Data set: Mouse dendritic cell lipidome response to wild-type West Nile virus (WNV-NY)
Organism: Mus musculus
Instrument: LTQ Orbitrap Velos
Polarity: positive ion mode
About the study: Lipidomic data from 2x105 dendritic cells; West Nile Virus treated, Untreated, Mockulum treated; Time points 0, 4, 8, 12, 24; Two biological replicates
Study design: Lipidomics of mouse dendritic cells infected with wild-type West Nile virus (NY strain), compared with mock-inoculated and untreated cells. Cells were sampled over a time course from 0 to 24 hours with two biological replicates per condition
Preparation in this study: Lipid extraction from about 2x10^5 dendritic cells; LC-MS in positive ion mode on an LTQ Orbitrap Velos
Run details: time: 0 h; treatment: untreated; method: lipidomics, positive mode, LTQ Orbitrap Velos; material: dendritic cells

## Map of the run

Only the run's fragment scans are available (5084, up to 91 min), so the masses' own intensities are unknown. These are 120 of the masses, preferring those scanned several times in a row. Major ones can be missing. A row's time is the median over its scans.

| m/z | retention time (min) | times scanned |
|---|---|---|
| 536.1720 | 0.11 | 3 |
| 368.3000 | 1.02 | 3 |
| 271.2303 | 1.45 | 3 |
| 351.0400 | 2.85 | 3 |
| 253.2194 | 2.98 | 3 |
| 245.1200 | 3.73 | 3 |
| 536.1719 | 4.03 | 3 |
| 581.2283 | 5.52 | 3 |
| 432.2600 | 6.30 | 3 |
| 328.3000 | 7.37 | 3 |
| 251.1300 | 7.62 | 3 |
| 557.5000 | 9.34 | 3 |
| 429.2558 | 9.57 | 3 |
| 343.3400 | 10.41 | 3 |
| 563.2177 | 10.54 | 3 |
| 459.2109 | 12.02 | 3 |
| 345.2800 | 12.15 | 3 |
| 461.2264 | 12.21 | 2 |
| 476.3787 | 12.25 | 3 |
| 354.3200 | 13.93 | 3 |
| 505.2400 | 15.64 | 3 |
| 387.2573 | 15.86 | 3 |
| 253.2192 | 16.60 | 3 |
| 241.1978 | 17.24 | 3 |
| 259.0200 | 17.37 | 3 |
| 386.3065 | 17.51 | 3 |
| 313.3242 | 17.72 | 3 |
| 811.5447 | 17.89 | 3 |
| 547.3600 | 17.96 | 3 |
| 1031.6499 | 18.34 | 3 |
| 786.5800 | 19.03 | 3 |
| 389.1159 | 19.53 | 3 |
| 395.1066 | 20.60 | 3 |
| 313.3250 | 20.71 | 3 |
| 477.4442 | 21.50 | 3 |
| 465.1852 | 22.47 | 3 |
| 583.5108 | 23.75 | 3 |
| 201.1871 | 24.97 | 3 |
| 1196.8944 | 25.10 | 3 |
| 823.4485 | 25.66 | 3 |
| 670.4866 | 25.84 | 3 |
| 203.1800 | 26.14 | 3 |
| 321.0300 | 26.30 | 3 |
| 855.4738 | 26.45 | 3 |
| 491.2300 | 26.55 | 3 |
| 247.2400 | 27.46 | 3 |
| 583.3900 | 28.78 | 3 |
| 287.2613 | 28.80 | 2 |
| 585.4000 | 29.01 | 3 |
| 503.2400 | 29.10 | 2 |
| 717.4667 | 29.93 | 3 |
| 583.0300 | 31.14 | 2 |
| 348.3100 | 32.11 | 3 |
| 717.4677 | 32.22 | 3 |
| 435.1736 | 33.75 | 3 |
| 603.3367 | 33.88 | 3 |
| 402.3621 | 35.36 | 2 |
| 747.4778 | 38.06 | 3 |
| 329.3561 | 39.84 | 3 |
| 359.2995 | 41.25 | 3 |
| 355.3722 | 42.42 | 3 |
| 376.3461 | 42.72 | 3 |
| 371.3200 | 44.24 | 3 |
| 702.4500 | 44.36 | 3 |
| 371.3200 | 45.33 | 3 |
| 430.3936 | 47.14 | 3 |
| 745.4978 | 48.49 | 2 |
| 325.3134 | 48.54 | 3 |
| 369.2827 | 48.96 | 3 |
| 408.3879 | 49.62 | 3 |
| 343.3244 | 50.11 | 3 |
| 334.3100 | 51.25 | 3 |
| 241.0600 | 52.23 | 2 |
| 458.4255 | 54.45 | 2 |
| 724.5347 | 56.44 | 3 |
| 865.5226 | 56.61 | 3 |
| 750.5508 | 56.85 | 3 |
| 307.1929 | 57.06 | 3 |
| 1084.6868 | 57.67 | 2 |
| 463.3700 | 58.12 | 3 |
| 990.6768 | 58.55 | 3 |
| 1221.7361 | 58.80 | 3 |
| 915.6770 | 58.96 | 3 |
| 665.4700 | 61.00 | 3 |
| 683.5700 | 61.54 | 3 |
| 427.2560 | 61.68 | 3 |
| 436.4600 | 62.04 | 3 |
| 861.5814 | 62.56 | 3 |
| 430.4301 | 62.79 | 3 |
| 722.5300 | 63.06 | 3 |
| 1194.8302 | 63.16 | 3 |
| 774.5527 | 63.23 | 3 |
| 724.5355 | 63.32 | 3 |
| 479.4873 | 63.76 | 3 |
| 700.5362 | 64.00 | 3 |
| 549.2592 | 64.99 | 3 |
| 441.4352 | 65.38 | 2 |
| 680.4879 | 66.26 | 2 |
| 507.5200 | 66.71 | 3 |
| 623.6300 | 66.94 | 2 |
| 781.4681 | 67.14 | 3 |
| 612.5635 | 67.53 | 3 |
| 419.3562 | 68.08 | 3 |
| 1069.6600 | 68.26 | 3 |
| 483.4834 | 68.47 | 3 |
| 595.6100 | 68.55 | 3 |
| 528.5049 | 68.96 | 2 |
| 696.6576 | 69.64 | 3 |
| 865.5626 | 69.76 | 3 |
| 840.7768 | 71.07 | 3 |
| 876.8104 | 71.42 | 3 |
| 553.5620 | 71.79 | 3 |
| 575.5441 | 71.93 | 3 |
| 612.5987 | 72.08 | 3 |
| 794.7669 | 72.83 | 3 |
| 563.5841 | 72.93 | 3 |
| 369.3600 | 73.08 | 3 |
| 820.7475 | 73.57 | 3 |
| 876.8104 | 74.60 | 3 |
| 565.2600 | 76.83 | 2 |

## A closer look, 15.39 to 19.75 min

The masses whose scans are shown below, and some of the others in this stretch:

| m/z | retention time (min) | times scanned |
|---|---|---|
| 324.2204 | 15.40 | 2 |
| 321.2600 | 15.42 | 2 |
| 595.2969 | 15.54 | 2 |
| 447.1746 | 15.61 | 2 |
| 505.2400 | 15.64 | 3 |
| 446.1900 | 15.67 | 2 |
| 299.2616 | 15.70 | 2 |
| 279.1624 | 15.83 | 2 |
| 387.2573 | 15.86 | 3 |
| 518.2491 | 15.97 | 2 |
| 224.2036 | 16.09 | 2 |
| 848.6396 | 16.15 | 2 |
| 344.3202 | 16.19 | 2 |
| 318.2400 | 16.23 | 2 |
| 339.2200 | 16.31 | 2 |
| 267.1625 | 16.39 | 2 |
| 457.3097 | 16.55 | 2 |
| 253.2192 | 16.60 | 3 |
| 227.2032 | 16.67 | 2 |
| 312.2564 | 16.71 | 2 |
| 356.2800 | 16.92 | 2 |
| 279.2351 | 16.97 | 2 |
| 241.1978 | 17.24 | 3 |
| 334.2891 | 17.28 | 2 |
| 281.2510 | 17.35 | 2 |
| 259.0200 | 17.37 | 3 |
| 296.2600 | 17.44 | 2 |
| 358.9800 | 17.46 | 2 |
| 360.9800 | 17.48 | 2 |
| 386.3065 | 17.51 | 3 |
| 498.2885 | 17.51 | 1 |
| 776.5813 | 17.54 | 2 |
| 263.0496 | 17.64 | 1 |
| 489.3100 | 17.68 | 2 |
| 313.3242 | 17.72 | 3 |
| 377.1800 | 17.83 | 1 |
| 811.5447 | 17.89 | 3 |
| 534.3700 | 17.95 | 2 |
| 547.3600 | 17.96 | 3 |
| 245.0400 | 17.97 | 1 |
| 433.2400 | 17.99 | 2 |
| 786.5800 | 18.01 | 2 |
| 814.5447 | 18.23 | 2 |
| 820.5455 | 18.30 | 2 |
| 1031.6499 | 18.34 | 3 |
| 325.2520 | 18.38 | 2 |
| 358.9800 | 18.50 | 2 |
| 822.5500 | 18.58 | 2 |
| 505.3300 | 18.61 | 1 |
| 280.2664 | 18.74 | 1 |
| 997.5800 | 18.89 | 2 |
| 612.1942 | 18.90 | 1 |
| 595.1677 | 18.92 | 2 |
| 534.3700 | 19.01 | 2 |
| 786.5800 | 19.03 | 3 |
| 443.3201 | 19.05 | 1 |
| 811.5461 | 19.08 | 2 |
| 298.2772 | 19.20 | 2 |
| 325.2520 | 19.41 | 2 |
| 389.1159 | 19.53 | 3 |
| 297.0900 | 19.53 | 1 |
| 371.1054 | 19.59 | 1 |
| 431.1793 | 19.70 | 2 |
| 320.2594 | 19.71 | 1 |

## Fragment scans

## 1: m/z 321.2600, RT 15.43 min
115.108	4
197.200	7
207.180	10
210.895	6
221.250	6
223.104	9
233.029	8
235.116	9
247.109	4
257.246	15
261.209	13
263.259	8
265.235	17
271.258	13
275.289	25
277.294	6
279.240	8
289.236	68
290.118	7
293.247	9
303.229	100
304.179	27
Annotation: Precursor loses CH4O to 289.236, CH2O2 + H2O to 257.246.

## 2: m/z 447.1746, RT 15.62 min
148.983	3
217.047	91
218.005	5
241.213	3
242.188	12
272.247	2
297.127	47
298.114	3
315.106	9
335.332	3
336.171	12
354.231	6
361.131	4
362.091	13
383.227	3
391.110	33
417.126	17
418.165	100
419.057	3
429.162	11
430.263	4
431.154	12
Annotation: Candidate ion formulas, none certain: C17H27N4O10+, score 0.23; C22H28N2O6P+, score 0.09. Precursor loses H2O to 429.162, C4H8 to 391.110.

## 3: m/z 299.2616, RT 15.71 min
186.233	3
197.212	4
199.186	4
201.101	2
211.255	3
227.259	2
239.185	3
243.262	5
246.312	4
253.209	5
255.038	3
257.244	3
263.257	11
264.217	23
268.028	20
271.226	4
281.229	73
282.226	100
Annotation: Best ion formula, uncertain: C18H35O3+. A better scan would help confirm this. Some main peaks are unassigned, so the spectrum may be mixed.

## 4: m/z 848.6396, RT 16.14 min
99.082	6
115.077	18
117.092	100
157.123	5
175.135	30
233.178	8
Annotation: Likely CC(O)COC(C)COC(C)COC(C)COC(C)COC(C)COC(C)COC(C)COC(C)COC(C)COC(C)COC(C)COC(C)COC(C)CO (C42H86O15, [M+NH4]+). Estimated probability 0.77.
Peak assignments:
99.082 C6H11O+
115.077 C6H11O2+
117.092 C6H13O2+
157.123 C9H17O2+
175.135 C9H19O3+
233.178 C12H25O4+
Structure candidates for C42H86O15 [M+NH4]+, most likely first:
CC(O)COC(C)COC(C)COC(C)COC(C)COC(C)COC(C)COC(C)COC(C)COC(C)COC(C)COC(C)COC(C)COC(C)CO (0.77)
none of these (0.23)

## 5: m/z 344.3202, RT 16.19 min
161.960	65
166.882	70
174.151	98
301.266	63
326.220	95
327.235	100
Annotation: Best ion formula, uncertain: C20H42NO3+.

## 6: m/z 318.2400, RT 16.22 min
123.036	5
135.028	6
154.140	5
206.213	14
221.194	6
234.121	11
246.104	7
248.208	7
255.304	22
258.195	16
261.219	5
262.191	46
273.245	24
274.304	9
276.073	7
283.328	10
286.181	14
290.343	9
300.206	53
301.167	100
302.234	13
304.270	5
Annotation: Best ion formula, uncertain: C18H33NNaO2+. This ion alone may not settle the call.

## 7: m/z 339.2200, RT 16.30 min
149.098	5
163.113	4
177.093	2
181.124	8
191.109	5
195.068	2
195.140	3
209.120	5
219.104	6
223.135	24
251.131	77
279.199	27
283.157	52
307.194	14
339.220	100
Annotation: Ion C19H31O5+, likely [M+H]+ of C19H30O5; structure open. Estimated probability 0.84.
Peak assignments:
149.098 C10H13O+
163.113 C11H15O+
181.124 C11H17O2+
191.109 C12H15O2+
209.120 C12H17O3+
223.135 C13H19O3+
251.131 C14H19O4+ loss of C5H12O
279.199 C17H27O3+ loss of C2H4O2
283.157 C15H23O5+ loss of C4H8
307.194 C18H27O4+ loss of CH4O
339.220 C19H31O5+ (precursor)

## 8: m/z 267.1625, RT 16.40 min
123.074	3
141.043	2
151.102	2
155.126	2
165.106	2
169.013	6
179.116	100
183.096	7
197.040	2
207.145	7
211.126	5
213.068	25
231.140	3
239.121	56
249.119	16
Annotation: Composition C15H23O4+; not identified further. A better scan would help confirm this. Some main peaks are unassigned, so the spectrum may be mixed.

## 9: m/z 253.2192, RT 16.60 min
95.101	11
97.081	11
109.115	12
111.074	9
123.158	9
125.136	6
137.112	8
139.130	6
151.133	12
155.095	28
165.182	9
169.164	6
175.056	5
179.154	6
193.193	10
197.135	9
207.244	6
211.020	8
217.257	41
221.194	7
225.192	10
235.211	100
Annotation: Composition C16H29O2+; not identified further. A better scan would help confirm this. Some main peaks are unassigned, so the spectrum may be mixed.

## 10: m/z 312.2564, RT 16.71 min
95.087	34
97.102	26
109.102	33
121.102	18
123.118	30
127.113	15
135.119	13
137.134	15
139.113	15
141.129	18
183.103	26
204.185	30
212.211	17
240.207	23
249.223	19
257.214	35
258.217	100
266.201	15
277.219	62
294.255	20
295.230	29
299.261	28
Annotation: Ion C18H34NO3+, likely [M+NH4]+ of C18H30O3; structure open. A better scan would help confirm this. Estimated probability 0.72.
Peak assignments:
95.087 C7H11+
97.102 C7H13+
109.102 C8H13+
121.102 C9H13+
123.118 C9H15+
127.113 C8H15O+
135.119 C10H15+
137.134 C10H17+
139.113 C9H15O+
141.129 C9H17O+
183.103 C10H15O3+
249.223 C17H29O+ loss of CH5NO2
257.214 C15H29O3+ loss of C3H5N
277.219 C18H29O2+ loss of H2O + NH3
295.230 C18H31O3+ loss of NH3

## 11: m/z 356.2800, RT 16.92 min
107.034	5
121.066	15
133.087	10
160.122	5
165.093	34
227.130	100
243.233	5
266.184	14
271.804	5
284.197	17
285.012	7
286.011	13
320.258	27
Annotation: Candidate ion formulas, none certain: C20H38NO4+, score 0.33. Precursor loses 2 H2O to 320.258.

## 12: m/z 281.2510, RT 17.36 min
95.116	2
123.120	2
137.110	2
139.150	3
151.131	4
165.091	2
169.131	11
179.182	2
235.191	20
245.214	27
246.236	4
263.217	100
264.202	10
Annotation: Composition C18H33O2+; not identified further. A better scan would help confirm this. Some main peaks are unassigned, so the spectrum may be mixed.

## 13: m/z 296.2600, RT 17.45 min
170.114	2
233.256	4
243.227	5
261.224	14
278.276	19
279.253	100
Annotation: Composition C18H34NO2+; not identified further. A better scan would help confirm this. Some main peaks are unassigned, so the spectrum may be mixed.

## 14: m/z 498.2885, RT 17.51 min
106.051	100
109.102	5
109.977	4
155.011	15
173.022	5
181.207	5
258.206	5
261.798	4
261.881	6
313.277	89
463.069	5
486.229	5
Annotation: Probably LPS 16:0, C22H44NO9P, as [M+H]+. Estimated probability 0.90.
Peak assignments:
106.051 C3H8NO3+
109.102 C8H13+
155.011 C3H8O5P+
173.022 C3H10O6P+
313.277 C19H37O3+

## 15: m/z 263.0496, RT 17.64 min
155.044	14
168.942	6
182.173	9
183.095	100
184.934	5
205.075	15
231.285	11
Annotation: Candidate ion formulas, none certain: C12H11N2O3S+, score 0.21.

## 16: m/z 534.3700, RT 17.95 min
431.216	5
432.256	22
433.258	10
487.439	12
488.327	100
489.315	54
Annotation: Precursor loses C2H7N to 489.315, C2H6O to 488.327.

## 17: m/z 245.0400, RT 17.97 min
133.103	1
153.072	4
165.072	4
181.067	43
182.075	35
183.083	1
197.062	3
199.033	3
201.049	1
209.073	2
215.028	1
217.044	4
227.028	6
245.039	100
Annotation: Best ion formula, uncertain: C14H10ClO2+. Estimated probability 0.66.
Peak assignments:
153.072 C12H9+ loss of C2HClO2
165.072 C13H9+ loss of CHClO2
181.067 C13H9O+ loss of CHClO
197.062 C13H9O2+ loss of CHCl
199.033 C13H8Cl+ loss of CH2O2
217.044 C13H10ClO+ loss of CO
227.028 C14H8ClO+ loss of H2O
245.039 C14H10ClO2+ (precursor)

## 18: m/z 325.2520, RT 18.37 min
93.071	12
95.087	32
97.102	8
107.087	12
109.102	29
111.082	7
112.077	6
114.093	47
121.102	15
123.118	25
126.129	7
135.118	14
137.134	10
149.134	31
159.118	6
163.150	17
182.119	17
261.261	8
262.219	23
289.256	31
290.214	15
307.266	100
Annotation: Best ion formula, uncertain: C18H33N2O3+. A better scan would help confirm this. Estimated probability 0.83.
Peak assignments:
93.071 C7H9+
95.087 C7H11+
97.102 C7H13+
107.087 C8H11+
109.102 C8H13+
111.082 C7H11O+
112.077 C6H10NO+
114.093 C6H12NO+
121.102 C9H13+
123.118 C9H15+
126.129 C8H16N+
135.118 C10H15+
137.134 C10H17+
149.134 C11H17+
159.118 C12H15+
163.150 C12H19+
182.119 C10H16NO2+
262.219 C17H28NO+ loss of CH5NO2
290.214 C18H28NO2+ loss of H2O + NH3

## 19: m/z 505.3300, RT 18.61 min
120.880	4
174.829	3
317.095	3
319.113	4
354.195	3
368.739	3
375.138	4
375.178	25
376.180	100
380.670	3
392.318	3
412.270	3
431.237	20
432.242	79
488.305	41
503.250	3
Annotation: Candidate ion formulas, none certain: C26H46N2NaO6+, score 0.27. Precursor loses NH3 to 488.305.

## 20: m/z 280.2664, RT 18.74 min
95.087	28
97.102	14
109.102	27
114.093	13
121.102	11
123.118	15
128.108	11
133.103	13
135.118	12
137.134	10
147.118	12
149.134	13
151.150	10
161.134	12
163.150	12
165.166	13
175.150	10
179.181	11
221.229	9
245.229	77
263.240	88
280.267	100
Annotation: Tentatively the lipid FA 18:2 amide (C18H33NO, [M+H]+). Estimated probability 0.69.
Peak assignments:
95.087 C7H11+
97.102 C7H13+
109.102 C8H13+
114.093 C6H12NO+
121.102 C9H13+
123.118 C9H15+
128.108 C7H14NO+
133.103 C10H13+
135.118 C10H15+
137.134 C10H17+
147.118 C11H15+
149.134 C11H17+
151.150 C11H19+
163.150 C12H19+
165.166 C12H21+
179.181 C13H23+
221.229 C16H29+ loss of C2H5NO
245.229 C18H29+ loss of H2O + NH3
263.240 C18H31O+ loss of NH3
280.267 C18H34NO+ (precursor)

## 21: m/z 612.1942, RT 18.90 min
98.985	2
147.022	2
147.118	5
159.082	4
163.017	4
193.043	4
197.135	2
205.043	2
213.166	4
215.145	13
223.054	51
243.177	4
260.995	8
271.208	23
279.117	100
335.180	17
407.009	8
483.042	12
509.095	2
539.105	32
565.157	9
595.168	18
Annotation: Candidate ion formulas, none certain: C22H34N3O17+, score 0.52. If C22H34N3O17+: fragment formulas: 595.168 C22H31N2O17+, 565.157 C21H29N2O16+, 539.105 C18H23N2O17+, 483.042 C14H15N2O17+, 335.180 C21H23N2O2+, 271.208 C19H27O+, 243.177 C17H23O+, 223.054 C13H7N2O2+, 215.145 C15H19O+, 213.166 C16H21+, 159.082 C11H11O+, 147.118 C11H15+. Precursor loses NH3 to 595.168.

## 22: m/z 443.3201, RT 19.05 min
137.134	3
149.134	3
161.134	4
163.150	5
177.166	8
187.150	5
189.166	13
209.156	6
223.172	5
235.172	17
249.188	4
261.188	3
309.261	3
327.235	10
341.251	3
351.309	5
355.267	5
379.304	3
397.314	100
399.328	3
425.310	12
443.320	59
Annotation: Ion C28H43O4+, likely [M+H]+ of C28H42O4; structure open. Estimated probability 0.76.
Peak assignments:
161.134 C12H17+
163.150 C12H19+
177.166 C13H21+
187.150 C14H19+
189.166 C14H21+
209.156 C13H21O2+
223.172 C14H23O2+
235.172 C15H23O2+
327.235 C22H31O2+
351.309 C26H39+ loss of C2H4O4
355.267 C24H35O2+ loss of C4H8O2
397.314 C27H41O2+ loss of CH2O2
425.310 C28H41O3+ loss of H2O
443.320 C28H43O4+ (precursor)

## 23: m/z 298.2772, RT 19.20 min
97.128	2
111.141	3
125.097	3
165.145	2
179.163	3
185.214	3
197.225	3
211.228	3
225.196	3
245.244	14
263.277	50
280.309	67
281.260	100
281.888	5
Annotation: Best ion formula, uncertain: C18H36NO2+. Some main peaks are unassigned, so the spectrum may be mixed.

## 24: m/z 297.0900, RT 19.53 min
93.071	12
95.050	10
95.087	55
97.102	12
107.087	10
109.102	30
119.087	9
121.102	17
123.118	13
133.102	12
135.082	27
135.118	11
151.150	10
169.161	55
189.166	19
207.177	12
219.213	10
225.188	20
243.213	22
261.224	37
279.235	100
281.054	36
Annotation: Small ions: 107.087 C8H11+, 97.102 C7H13+, 93.071 C7H9+.

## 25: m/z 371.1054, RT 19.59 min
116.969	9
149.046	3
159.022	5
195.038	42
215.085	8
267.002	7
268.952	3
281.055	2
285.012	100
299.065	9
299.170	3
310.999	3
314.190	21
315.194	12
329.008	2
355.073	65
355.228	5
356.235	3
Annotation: Reads as siloxane background ion. Estimated probability 0.95.

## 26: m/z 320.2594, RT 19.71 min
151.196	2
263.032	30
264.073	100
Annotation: Best ion formula, uncertain: C20H34NO2+. Some main peaks are unassigned, so the spectrum may be mixed.

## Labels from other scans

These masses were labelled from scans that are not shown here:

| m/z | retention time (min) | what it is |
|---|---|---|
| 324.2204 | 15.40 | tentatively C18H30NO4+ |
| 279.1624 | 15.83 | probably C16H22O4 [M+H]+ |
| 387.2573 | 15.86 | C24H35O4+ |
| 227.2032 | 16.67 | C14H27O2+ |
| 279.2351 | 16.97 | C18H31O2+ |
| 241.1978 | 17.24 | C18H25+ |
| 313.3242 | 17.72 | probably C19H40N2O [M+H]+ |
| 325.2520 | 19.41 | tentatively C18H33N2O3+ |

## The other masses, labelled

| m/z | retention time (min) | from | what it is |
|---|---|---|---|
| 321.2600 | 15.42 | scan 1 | unknown |
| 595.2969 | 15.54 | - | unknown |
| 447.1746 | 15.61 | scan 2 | unknown |
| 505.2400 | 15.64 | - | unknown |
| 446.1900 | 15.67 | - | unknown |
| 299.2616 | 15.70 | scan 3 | tentatively C18H35O3+ (the spectrum may be mixed) |
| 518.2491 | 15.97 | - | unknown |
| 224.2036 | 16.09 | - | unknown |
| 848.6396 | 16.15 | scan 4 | likely CC(O)COC(C)COC(C)COC(C)COC(C)COC(C)COC(C)COC(C)COC(C)COC(C)COC(C)COC(C)COC(C)COC(C)CO, C42H86O15 [M+NH4]+, usually a lab contaminant |
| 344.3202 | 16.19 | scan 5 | tentatively C20H42NO3+ |
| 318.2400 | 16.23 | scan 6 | tentatively C18H33NNaO2+ |
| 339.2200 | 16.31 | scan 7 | probably C19H30O5 [M+H]+ |
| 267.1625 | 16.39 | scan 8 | probably C15H23O4+ (the spectrum may be mixed) |
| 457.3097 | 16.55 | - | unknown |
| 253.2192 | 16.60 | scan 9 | probably C16H29O2+ (the spectrum may be mixed) |
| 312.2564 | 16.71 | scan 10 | probably C18H30O3 [M+NH4]+ |
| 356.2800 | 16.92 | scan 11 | unknown |
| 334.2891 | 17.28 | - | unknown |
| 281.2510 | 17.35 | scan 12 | probably C18H33O2+ (the spectrum may be mixed) |
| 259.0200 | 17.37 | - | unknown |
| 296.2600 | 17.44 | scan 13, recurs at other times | probably C18H34NO2+ (the spectrum may be mixed) (perhaps background, or a peak's tail) |
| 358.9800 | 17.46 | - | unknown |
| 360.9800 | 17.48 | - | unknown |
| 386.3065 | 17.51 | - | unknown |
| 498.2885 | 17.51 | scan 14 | likely LPS 16:0, C22H44NO9P [M+H]+ |
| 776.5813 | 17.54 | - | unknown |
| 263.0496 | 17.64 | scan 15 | unknown |
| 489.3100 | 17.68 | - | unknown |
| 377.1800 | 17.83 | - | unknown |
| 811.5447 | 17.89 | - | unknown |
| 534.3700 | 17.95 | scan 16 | unknown |
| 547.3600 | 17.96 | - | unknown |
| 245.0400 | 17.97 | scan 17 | tentatively C14H10ClO2+ |
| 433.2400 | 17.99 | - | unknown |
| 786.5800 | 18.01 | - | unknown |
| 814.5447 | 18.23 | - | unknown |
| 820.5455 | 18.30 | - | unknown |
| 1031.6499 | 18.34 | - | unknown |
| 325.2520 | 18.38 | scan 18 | tentatively C18H33N2O3+ |
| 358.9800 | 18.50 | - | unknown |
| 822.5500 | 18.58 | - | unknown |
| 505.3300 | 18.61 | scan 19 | unknown |
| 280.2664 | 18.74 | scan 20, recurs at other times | tentatively FA 18:2 amide, C18H33NO [M+H]+ (perhaps background, or a peak's tail) |
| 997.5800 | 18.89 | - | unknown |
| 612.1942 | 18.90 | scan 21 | unknown |
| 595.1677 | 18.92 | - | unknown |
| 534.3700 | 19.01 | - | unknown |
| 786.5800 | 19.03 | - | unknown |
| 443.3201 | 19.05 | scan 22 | probably C28H42O4 [M+H]+ |
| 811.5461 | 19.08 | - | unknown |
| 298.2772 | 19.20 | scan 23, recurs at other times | tentatively C18H36NO2+ (the spectrum may be mixed) (perhaps background, or a peak's tail) |
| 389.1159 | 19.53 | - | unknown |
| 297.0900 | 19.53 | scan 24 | unknown |
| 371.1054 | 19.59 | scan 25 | probably a siloxane background ion |
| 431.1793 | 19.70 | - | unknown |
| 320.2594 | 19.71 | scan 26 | tentatively C20H34NO2+ (the spectrum may be mixed) |